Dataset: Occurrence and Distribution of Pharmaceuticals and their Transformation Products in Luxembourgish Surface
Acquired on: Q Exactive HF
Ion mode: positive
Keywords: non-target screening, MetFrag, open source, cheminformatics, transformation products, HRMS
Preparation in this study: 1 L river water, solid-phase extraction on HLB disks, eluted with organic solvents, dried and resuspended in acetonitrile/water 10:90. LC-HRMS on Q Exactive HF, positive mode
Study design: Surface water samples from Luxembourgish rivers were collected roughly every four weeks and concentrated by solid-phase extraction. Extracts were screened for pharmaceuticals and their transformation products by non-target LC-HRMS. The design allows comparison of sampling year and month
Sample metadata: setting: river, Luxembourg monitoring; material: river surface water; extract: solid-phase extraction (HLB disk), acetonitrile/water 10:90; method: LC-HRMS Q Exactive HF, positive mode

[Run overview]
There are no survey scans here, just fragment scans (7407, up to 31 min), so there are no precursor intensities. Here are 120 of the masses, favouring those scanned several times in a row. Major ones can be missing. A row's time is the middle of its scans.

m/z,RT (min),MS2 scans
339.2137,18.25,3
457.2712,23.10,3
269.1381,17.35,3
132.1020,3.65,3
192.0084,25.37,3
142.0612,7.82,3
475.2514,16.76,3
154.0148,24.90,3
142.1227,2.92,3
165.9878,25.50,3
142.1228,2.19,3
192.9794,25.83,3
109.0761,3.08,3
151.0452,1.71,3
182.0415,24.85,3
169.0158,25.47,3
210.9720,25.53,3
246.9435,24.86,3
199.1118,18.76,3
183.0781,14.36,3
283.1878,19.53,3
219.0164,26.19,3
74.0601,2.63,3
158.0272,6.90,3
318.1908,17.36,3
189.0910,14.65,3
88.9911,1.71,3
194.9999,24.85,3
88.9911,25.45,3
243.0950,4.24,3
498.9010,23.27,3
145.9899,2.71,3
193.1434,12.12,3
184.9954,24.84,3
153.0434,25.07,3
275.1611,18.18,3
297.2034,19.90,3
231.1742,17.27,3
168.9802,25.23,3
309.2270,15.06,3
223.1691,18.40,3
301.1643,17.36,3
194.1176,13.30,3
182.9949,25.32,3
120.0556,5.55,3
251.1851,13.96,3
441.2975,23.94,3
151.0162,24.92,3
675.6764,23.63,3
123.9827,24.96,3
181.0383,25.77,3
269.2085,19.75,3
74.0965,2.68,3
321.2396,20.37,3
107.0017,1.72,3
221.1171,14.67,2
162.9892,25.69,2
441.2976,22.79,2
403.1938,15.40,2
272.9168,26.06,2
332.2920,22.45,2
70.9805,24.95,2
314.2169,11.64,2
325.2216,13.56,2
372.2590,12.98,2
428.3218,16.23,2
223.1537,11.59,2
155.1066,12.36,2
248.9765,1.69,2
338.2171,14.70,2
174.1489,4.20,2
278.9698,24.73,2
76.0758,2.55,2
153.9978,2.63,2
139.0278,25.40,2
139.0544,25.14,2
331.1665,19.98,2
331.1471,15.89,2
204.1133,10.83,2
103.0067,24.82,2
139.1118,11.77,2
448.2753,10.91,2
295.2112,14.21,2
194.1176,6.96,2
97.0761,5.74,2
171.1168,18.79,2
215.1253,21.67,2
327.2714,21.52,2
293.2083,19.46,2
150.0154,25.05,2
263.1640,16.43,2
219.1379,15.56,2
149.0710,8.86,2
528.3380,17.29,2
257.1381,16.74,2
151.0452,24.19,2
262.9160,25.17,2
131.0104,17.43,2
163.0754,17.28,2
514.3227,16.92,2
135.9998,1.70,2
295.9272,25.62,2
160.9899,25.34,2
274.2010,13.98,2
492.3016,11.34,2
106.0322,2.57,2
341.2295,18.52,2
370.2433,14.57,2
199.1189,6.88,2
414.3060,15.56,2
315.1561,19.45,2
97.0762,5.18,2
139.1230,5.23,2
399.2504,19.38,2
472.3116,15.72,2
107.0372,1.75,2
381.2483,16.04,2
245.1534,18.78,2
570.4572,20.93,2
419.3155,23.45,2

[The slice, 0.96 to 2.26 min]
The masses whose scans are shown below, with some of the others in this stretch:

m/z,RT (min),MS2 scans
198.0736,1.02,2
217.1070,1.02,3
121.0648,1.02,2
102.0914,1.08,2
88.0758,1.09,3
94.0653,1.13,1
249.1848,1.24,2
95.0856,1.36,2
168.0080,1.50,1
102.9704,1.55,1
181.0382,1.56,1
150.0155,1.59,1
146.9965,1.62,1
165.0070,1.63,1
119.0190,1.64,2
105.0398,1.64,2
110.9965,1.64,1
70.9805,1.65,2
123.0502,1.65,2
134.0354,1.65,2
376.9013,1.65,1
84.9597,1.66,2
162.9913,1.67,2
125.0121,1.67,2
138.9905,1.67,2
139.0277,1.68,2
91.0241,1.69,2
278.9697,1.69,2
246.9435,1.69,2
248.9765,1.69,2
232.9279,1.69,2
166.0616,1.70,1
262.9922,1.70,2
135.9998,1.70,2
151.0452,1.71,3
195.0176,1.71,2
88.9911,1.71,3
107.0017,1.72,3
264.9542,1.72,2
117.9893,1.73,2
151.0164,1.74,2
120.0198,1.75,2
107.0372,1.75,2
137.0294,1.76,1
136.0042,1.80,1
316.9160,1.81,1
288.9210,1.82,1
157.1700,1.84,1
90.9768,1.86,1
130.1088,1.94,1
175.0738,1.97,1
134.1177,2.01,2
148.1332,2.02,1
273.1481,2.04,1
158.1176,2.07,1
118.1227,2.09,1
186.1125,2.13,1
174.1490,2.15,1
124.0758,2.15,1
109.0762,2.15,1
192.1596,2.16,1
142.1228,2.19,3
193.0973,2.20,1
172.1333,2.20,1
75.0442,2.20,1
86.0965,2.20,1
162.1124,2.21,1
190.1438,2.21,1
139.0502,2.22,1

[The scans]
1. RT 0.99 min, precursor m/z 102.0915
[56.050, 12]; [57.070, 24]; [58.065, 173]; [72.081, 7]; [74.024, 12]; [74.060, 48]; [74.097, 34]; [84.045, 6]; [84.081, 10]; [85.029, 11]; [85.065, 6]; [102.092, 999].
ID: Composition C5H12NO+; not identified further.
Assigned peaks: m/z 102.092 C5H12NO+ (precursor); m/z 84.081 C5H10N+ loss of H2O; m/z 74.097 C4H12N+ loss of CO; m/z 74.060 C3H8NO+ loss of C2H4; m/z 58.065 C3H8N+ loss of C2H4O; m/z 57.070 C4H9+ loss of CH3NO; m/z 56.050 C3H6N+ loss of C2H6O

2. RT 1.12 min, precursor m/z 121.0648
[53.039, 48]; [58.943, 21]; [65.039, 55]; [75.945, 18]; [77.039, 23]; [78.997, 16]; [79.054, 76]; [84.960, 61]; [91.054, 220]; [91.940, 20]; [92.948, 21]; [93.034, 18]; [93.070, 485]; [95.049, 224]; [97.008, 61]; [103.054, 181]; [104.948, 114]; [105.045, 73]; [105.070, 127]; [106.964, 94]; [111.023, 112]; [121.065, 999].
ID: Composition C8H9O+; not identified further.
Assigned peaks: m/z 121.065 C8H9O+ (precursor); m/z 103.054 C8H7+ loss of H2O; m/z 95.049 C6H7O+ loss of C2H2; m/z 93.070 C7H9+ loss of CO; m/z 91.054 C7H7+ loss of CH2O; m/z 79.054 C6H7+ loss of C2H2O; m/z 77.039 C6H5+ loss of C2H4O; m/z 65.039 C5H5+ loss of C3H4O; m/z 53.039 C4H5+ loss of C4H4O

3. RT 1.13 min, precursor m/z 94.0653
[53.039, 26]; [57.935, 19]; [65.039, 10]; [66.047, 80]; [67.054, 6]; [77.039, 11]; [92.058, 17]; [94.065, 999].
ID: Composition C6H8N+; not identified further. Class: Benzene and substituted derivatives.
Assigned peaks: m/z 94.065 C6H8N+ (precursor); m/z 77.039 C6H5+ loss of NH3; m/z 67.054 C5H7+ loss of HCN; m/z 65.039 C5H5+ loss of CH3N; m/z 53.039 C4H5+ loss of C2H3N

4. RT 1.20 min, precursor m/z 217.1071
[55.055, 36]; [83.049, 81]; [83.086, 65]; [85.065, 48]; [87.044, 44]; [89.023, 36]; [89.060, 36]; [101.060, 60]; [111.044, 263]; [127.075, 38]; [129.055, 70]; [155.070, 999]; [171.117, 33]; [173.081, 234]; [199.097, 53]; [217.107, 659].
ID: Composition C10H17O5+; not identified further.
Assigned peaks: m/z 217.107 C10H17O5+ (precursor); m/z 199.097 C10H15O4+ loss of H2O; m/z 173.081 C8H13O4+ loss of C2H4O; m/z 155.070 C8H11O3+ loss of C2H6O2; m/z 129.055 C6H9O3+ loss of C4H8O2; m/z 111.044 C6H7O2+ loss of C4H10O3; m/z 101.060 C5H9O2+ loss of C5H8O3; m/z 87.044 C4H7O2+ loss of C6H10O3; m/z 85.065 C5H9O+ loss of C5H8O4; m/z 83.086 C6H11+ loss of C4H6O5; m/z 83.049 C5H7O+ loss of C5H10O4

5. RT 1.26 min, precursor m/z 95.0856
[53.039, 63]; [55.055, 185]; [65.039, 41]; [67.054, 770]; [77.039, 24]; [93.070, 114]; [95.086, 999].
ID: Composition C7H11+; not identified further.
Assigned peaks: m/z 95.086 C7H11+ (precursor); m/z 67.054 C5H7+ loss of C2H4; m/z 65.039 C5H5+ loss of C2H6; m/z 55.055 C4H7+ loss of C3H4; m/z 53.039 C4H5+ loss of C3H6

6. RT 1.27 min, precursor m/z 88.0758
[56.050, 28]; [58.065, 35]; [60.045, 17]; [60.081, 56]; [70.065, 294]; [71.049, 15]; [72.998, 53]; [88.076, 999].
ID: C4H10NO+; most likely C4H9NO as [M+H]+. No structure assigned.
Assigned peaks: m/z 88.076 C4H10NO+ (precursor); m/z 71.049 C4H7O+ loss of NH3; m/z 70.065 C4H8N+ loss of H2O; m/z 60.081 C3H10N+ loss of CO; m/z 60.045 C2H6NO+ loss of C2H4; m/z 58.065 C3H8N+ loss of CH2O; m/z 56.050 C3H6N+ loss of CH4O
Ranked candidates for C4H9NO [M+H]+: 3-iminobutan-2-ol, CC(=N)C(C)O 0.06; 4-iminobutan-2-ol, CC(O)CC=N 0.06; 4-iminobutan-1-ol, N=CCCCO 0.05; none of these 0.83

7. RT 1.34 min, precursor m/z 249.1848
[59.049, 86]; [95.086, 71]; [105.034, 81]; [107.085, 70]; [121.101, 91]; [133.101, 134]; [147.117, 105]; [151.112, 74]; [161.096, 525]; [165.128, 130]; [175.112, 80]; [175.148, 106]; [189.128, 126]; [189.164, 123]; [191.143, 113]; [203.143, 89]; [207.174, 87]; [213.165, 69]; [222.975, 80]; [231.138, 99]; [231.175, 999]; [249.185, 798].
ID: C16H25O2+; most likely C16H24O2 as [M+H]+. No structure assigned.
Assigned peaks: m/z 249.185 C16H25O2+ (precursor); m/z 231.175 C16H23O+ loss of H2O; m/z 213.165 C16H21+ loss of 2 H2O; m/z 207.174 C14H23O+ loss of C2H2O; m/z 203.143 C14H19O+ loss of C2H6O; m/z 191.143 C13H19O+ loss of C3H6O; m/z 189.164 C14H21+ loss of C2H4O2; m/z 189.128 C13H17O+ loss of C3H8O; m/z 175.148 C13H19+ loss of C3H6O2; m/z 175.112 C12H15O+ loss of C4H10O; m/z 165.128 C11H17O+ loss of C5H8O; m/z 161.096 C11H13O+ loss of C5H12O; m/z 151.112 C10H15O+ loss of C6H10O; m/z 147.117 C11H15+ loss of C5H10O2; m/z 133.101 C10H13+ loss of C6H12O2; m/z 121.101 C9H13+ loss of C7H12O2; m/z 107.085 C8H11+ loss of C8H14O2; m/z 105.034 C7H5O+ loss of C9H20O; m/z 95.086 C7H11+ loss of C9H14O2; m/z 59.049 C3H7O+ loss of C13H18O

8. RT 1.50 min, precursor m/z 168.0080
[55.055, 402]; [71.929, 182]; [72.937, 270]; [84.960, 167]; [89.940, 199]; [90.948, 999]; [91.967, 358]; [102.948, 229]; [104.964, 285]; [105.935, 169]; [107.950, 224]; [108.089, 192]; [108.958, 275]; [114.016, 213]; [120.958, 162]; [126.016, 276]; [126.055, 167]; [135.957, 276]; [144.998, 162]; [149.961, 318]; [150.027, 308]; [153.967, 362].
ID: Reads as inorganic or metal-containing ion.

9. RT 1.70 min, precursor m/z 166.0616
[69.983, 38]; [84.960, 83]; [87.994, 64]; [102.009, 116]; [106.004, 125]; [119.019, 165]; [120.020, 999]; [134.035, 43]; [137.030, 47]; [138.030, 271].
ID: C7H8N3O2+; most likely C7H7N3O2 as [M+H]+. No structure assigned.
Assigned peaks: m/z 138.030 C5H4N3O2+ loss of C2H4; m/z 134.035 C6H4N3O+ loss of CH4O; m/z 106.004 C4N3O+ loss of C3H8O

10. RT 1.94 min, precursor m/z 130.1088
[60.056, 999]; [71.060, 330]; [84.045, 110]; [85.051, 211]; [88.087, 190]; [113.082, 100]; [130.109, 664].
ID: C4H12N5+; most likely C4H11N5 as [M+H]+. No structure assigned. Class: Organonitrogen compounds.
Assigned peaks: m/z 130.109 C4H12N5+ (precursor); m/z 113.082 C4H9N4+ loss of NH3; m/z 88.087 C3H10N3+ loss of CH2N2; m/z 71.060 C3H7N2+ loss of CH5N3

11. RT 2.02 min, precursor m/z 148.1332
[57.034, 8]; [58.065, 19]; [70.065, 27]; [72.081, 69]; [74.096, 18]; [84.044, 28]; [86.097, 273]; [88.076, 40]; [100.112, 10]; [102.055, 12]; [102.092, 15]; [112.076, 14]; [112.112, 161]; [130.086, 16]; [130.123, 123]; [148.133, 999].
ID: C7H18NO2+; most likely C7H17NO2 as [M+H]+. No structure assigned. Class: Organonitrogen compounds.
Assigned peaks: m/z 148.133 C7H18NO2+ (precursor); m/z 130.123 C7H16NO+ loss of H2O; m/z 112.112 C7H14N+ loss of 2 H2O; m/z 102.092 C5H12NO+ loss of C2H6O; m/z 88.076 C4H10NO+ loss of C3H8O; m/z 86.097 C5H12N+ loss of C2H6O2; m/z 74.096 C4H12N+ loss of C3H6O2; m/z 72.081 C4H10N+ loss of C3H8O2; m/z 70.065 C4H8N+; m/z 58.065 C3H8N+ loss of C4H10O2
Ranked candidates for C7H17NO2 [M+H]+: 3-[methyl(propyl)amino]propane-1,2-diol, CCCN(C)CC(O)CO 0.45; none of these 0.55

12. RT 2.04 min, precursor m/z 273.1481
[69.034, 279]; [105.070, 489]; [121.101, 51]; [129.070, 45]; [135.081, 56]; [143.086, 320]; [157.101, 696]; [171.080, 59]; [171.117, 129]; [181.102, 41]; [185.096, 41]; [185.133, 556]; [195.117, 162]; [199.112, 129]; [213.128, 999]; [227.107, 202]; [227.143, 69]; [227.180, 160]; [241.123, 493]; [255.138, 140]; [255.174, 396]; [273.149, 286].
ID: Composition C17H21O3+; not identified further.
Assigned peaks: m/z 273.149 C17H21O3+ (precursor); m/z 255.138 C17H19O2+ loss of H2O; m/z 241.123 C16H17O2+ loss of CH4O; m/z 227.143 C16H19O+ loss of CH2O2; m/z 227.107 C15H15O2+ loss of C2H6O; m/z 213.128 C15H17O+ loss of C2H4O2; m/z 199.112 C14H15O+ loss of C3H6O2; m/z 195.117 C15H15+ loss of C2H6O3; m/z 185.133 C14H17+ loss of C3H4O3; m/z 185.096 C13H13O+ loss of C4H8O2; m/z 181.102 C14H13+ loss of C3H8O3; m/z 171.117 C13H15+ loss of C4H6O3; m/z 171.080 C12H11O+ loss of C5H10O2; m/z 157.101 C12H13+ loss of C5H8O3; m/z 143.086 C11H11+ loss of C6H10O3; m/z 135.081 C9H11O+ loss of C8H10O2; m/z 129.070 C10H9+ loss of C7H12O3; m/z 121.101 C9H13+ loss of C8H8O3; m/z 105.070 C8H9+ loss of C9H12O3; m/z 69.034 C4H5O+

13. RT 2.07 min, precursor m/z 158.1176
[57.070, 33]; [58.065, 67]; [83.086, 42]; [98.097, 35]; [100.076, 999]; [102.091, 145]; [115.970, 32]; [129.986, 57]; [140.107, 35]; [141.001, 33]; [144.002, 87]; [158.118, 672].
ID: Composition C8H16NO2+; not identified further.
Assigned peaks: m/z 158.118 C8H16NO2+ (precursor); m/z 102.091 C5H12NO+ loss of C3H4O; m/z 100.076 C5H10NO+ loss of C3H6O; m/z 83.086 C6H11+ loss of C2H5NO2; m/z 58.065 C3H8N+ loss of C5H8O2

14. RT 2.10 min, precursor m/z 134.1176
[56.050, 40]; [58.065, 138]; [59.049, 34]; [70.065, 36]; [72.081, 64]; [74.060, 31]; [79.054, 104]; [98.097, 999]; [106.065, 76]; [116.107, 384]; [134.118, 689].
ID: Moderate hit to Diisopropanolamine, CC(O)CNCC(C)O; C6H15NO2 as [M+H]+. The formula is firmer than the structure.
Assigned peaks: m/z 134.118 C6H16NO2+ (precursor); m/z 116.107 C6H14NO+ loss of H2O; m/z 98.097 C6H12N+ loss of 2 H2O; m/z 70.065 C4H8N+; m/z 59.049 C3H7O+ loss of C3H9NO; m/z 58.065 C3H8N+ loss of C3H8O2; m/z 56.050 C3H6N+

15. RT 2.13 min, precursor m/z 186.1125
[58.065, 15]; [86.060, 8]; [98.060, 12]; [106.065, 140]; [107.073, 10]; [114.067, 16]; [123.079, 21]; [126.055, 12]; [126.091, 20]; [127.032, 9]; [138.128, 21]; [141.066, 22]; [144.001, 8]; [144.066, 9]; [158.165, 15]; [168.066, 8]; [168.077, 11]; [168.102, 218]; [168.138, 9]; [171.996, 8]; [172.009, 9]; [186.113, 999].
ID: C9H16NO3+; most likely C9H15NO3 as [M+H]+. No structure assigned.
Assigned peaks: m/z 186.113 C9H16NO3+ (precursor); m/z 168.102 C9H14NO2+ loss of H2O; m/z 144.066 C6H10NO3+ loss of C3H6; m/z 126.091 C7H12NO+ loss of C2H4O2; m/z 126.055 C6H8NO2+ loss of C3H8O; m/z 106.065 C7H8N+; m/z 98.060 C5H8NO+ loss of C4H8O2; m/z 58.065 C3H8N+ loss of C6H8O3
Ranked candidates for C9H15NO3 [M+H]+: Ecgonine, CN1C2CCC1C(C(=O)O)C(O)C2 0.25; CC1(O)CN2CCCC2C1C(=O)O 0.05; 2-(4-hydroxy-1-azabicyclo[3.2.1]octan-4-yl)acetic acid, O=C(O)CC1(O)CCN2CCC1C2 0.05; none of these 0.65

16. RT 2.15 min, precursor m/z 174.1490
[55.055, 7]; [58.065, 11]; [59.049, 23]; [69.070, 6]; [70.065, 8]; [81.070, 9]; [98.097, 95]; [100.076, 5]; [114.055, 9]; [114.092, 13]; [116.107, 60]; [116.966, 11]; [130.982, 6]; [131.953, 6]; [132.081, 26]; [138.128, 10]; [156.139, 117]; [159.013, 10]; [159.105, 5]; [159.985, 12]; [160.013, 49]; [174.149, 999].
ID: Composition C9H20NO2+; not identified further.
Assigned peaks: m/z 174.149 C9H20NO2+ (precursor); m/z 156.139 C9H18NO+ loss of H2O; m/z 138.128 C9H16N+ loss of 2 H2O; m/z 116.107 C6H14NO+ loss of C3H6O; m/z 114.092 C6H12NO+ loss of C3H8O; m/z 100.076 C5H10NO+ loss of C4H10O; m/z 98.097 C6H12N+ loss of C3H8O2; m/z 81.070 C6H9+; m/z 70.065 C4H8N+ loss of C5H12O2; m/z 69.070 C5H9+ loss of C4H11NO2; m/z 59.049 C3H7O+ loss of C6H13NO; m/z 58.065 C3H8N+ loss of C6H12O2; m/z 55.055 C4H7+ loss of C5H13NO2

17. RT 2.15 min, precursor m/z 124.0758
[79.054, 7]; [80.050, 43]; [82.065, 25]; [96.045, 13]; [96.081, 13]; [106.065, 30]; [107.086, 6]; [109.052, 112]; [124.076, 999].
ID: C7H10NO+; most likely C7H9NO as [M+H]+. No structure assigned. Class: Pyridines and derivatives.
Assigned peaks: m/z 124.076 C7H10NO+ (precursor); m/z 109.052 C6H7NO+•; m/z 106.065 C7H8N+ loss of H2O; m/z 96.081 C6H10N+ loss of CO; m/z 96.045 C5H6NO+ loss of C2H4; m/z 82.065 C5H8N+ loss of C2H2O; m/z 80.050 C5H6N+ loss of C2H4O; m/z 79.054 C6H7+ loss of CH3NO
Ranked candidates for C7H9NO [M+H]+: 2-ethylpyridin-3-ol, CCc1ncccc1O 0.06; 5-ethylpyridin-3-ol, CCc1cncc(O)c1 0.04; none of these 0.90

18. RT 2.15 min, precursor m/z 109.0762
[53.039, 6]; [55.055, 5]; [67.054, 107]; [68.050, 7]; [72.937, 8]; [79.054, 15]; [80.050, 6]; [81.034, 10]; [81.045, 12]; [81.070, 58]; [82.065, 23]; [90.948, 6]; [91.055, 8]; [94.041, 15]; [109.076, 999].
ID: Composition C6H9N2+; not identified further. Class: Diazines.
Assigned peaks: m/z 109.076 C6H9N2+ (precursor); m/z 82.065 C5H8N+ loss of HCN; m/z 81.045 C4H5N2+ loss of C2H4; m/z 80.050 C5H6N+ loss of CH3N; m/z 68.050 C4H6N+ loss of C2H3N; m/z 67.054 C5H7+ loss of CH2N2; m/z 55.055 C4H7+ loss of C2H2N2; m/z 53.039 C4H5+ loss of C2H4N2

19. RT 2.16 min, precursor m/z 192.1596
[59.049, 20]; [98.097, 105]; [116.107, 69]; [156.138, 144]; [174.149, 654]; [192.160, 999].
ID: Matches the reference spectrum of Triisopropanolamine. Formula C9H21NO3, ion [M+H]+, structure C(C)(O)CN(CC(C)O)CC(C)O.
Assigned peaks: m/z 192.160 C9H22NO3+ (precursor); m/z 174.149 C9H20NO2+ loss of H2O; m/z 156.138 C9H18NO+ loss of 2 H2O; m/z 116.107 C6H14NO+ loss of C3H8O2; m/z 98.097 C6H12N+; m/z 59.049 C3H7O+ loss of C6H15NO2

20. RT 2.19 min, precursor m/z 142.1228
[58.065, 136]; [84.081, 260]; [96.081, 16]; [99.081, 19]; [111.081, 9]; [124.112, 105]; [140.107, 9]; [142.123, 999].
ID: Composition C8H16NO+; not identified further.
Assigned peaks: m/z 142.123 C8H16NO+ (precursor); m/z 124.112 C8H14N+ loss of H2O; m/z 99.081 C6H11O+ loss of C2H5N; m/z 96.081 C6H10N+ loss of C2H6O; m/z 84.081 C5H10N+ loss of C3H6O; m/z 58.065 C3H8N+ loss of C5H8O

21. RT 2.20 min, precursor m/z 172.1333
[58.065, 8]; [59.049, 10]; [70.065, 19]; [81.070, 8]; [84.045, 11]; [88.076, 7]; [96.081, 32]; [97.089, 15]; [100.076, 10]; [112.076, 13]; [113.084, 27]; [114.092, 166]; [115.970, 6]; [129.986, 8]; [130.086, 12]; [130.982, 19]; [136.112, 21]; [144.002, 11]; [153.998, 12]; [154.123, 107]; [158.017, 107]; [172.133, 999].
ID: Composition C9H18NO2+; not identified further.
Assigned peaks: m/z 172.133 C9H18NO2+ (precursor); m/z 154.123 C9H16NO+ loss of H2O; m/z 136.112 C9H14N+ loss of 2 H2O; m/z 130.086 C6H12NO2+ loss of C3H6; m/z 114.092 C6H12NO+ loss of C3H6O; m/z 112.076 C6H10NO+ loss of C3H8O; m/z 100.076 C5H10NO+ loss of C4H8O; m/z 96.081 C6H10N+ loss of C3H8O2; m/z 88.076 C4H10NO+ loss of C5H8O; m/z 84.045 C4H6NO+ loss of C5H12O; m/z 81.070 C6H9+ loss of C3H9NO2; m/z 70.065 C4H8N+ loss of C5H10O2; m/z 59.049 C3H7O+ loss of C6H11NO; m/z 58.065 C3H8N+ loss of C6H10O2

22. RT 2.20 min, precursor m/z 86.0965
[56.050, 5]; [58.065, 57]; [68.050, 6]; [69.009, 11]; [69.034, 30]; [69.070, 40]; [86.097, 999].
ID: Composition C5H12N+; not identified further. May be an in-source fragment.
Assigned peaks: m/z 86.097 C5H12N+ (precursor); m/z 69.070 C5H9+ loss of NH3; m/z 58.065 C3H8N+ loss of C2H4; m/z 56.050 C3H6N+ loss of C2H6

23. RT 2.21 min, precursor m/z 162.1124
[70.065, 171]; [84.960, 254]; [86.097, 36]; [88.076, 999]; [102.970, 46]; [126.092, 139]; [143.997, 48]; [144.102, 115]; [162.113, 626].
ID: Composition C7H16NO3+; not identified further. Class: Carboxylic acids and derivatives.
Assigned peaks: m/z 162.113 C7H16NO3+ (precursor); m/z 144.102 C7H14NO2+ loss of H2O; m/z 126.092 C7H12NO+ loss of 2 H2O; m/z 88.076 C4H10NO+ loss of C3H6O2; m/z 70.065 C4H8N+ loss of C3H8O3

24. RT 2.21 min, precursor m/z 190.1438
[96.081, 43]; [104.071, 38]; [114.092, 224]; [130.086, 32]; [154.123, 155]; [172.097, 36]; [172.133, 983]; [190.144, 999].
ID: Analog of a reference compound (CCCNC(C=O)C(O)C(O)C(O)CO); mass difference -31.9898, -O2. 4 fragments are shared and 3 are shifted. Formula C9H19NO3, [M+H]+. The formula is firmer than the structure.
Assigned peaks: m/z 190.144 C9H20NO3+ (precursor); m/z 172.133 C9H18NO2+ loss of H2O; m/z 154.123 C9H16NO+ loss of 2 H2O; m/z 114.092 C6H12NO+ loss of C3H8O2

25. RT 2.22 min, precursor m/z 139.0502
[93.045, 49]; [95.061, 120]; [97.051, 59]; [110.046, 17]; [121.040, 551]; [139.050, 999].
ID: Putatively Urocanic acid (C6H6N2O2, [M+H]+): [nH]1cncc1C=CC(=O)O. (Azoles).
Assigned peaks: m/z 139.050 C6H7N2O2+ (precursor); m/z 121.040 C6H5N2O+ loss of H2O; m/z 95.061 C5H7N2+ loss of CO2; m/z 93.045 C5H5N2+ loss of CH2O2

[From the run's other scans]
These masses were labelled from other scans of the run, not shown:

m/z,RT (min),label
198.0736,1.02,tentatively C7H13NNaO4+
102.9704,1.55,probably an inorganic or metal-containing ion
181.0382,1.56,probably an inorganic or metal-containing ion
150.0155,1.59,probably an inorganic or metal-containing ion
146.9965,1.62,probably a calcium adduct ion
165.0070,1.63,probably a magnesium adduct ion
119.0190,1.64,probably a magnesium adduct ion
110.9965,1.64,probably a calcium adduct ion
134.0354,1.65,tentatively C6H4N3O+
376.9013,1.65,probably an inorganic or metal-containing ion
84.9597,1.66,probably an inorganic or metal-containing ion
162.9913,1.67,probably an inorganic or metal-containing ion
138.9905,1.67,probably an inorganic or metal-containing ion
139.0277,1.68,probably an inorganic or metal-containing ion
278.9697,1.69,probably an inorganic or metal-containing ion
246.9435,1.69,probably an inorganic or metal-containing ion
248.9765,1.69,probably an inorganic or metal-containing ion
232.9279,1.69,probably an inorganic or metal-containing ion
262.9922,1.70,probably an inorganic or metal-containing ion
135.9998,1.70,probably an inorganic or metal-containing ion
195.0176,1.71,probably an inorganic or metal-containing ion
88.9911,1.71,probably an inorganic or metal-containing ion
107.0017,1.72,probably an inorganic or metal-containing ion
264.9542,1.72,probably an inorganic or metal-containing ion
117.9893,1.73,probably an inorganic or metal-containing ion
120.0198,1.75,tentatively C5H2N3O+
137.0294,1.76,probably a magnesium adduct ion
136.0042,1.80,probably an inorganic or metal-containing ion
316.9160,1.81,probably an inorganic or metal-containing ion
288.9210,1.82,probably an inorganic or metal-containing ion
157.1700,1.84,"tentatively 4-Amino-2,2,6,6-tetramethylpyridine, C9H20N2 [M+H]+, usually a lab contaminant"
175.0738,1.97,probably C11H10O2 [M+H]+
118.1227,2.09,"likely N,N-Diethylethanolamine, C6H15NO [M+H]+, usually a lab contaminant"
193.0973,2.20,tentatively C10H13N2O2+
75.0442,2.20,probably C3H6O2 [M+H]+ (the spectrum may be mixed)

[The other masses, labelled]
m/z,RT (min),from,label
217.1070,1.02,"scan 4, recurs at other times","C10H17O5+ (perhaps background, or a peak's tail)"
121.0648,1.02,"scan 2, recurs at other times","C8H9O+ (perhaps background, or a peak's tail)"
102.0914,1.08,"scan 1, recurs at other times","C5H12NO+ (perhaps background, or a peak's tail)"
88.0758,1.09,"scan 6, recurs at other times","probably C4H9NO [M+H]+ (perhaps background, or a peak's tail)"
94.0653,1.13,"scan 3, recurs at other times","C6H8N+ (perhaps background, or a peak's tail)"
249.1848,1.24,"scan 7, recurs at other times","probably C16H24O2 [M+H]+ (perhaps background, or a peak's tail)"
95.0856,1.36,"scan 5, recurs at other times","C7H11+ (perhaps background, or a peak's tail)"
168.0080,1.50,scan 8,probably an inorganic or metal-containing ion
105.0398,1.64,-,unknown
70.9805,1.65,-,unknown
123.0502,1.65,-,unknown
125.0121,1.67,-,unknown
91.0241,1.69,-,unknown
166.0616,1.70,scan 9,probably C7H7N3O2 [M+H]+
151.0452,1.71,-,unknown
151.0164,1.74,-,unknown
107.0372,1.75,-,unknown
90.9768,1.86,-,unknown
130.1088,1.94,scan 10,probably C4H11N5 [M+H]+
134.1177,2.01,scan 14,"tentatively Diisopropanolamine or an isomer, C6H15NO2 [M+H]+, usually a lab contaminant"
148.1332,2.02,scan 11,probably C7H17NO2 [M+H]+
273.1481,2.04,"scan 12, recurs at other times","C17H21O3+ (perhaps background, or a peak's tail)"
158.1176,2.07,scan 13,C8H16NO2+
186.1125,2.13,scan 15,probably C9H15NO3 [M+H]+
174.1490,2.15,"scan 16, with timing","probably [M+H-H2O]+ of the molecule that gives 192.1596 (putatively Triisopropanolamine), usually a lab contaminant"
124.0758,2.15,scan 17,probably C7H9NO [M+H]+
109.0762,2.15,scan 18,C6H9N2+
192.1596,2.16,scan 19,"putatively Triisopropanolamine, C9H21NO3 [M+H]+, usually a lab contaminant"
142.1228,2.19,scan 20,C8H16NO+
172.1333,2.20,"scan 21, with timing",probably [M+H-H2O]+ of the molecule that gives 190.1438 (C9H19NO3)
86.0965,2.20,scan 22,C5H12N+
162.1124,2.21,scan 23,C7H16NO3+
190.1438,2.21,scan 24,probably C9H19NO3 [M+H]+
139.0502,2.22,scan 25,"putatively Urocanic acid, C6H6N2O2 [M+H]+"

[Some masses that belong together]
- At 2.16 min, 2 masses probably come from one molecule, putatively Triisopropanolamine (C9H21NO3), usually a lab contaminant: 192.1596 [M+H]+ and 174.1490 [M+H-H2O]+.
- At 2.21 min, 2 masses probably come from one molecule, C9H19NO3: 190.1438 [M+H]+ and 172.1333 [M+H-H2O]+.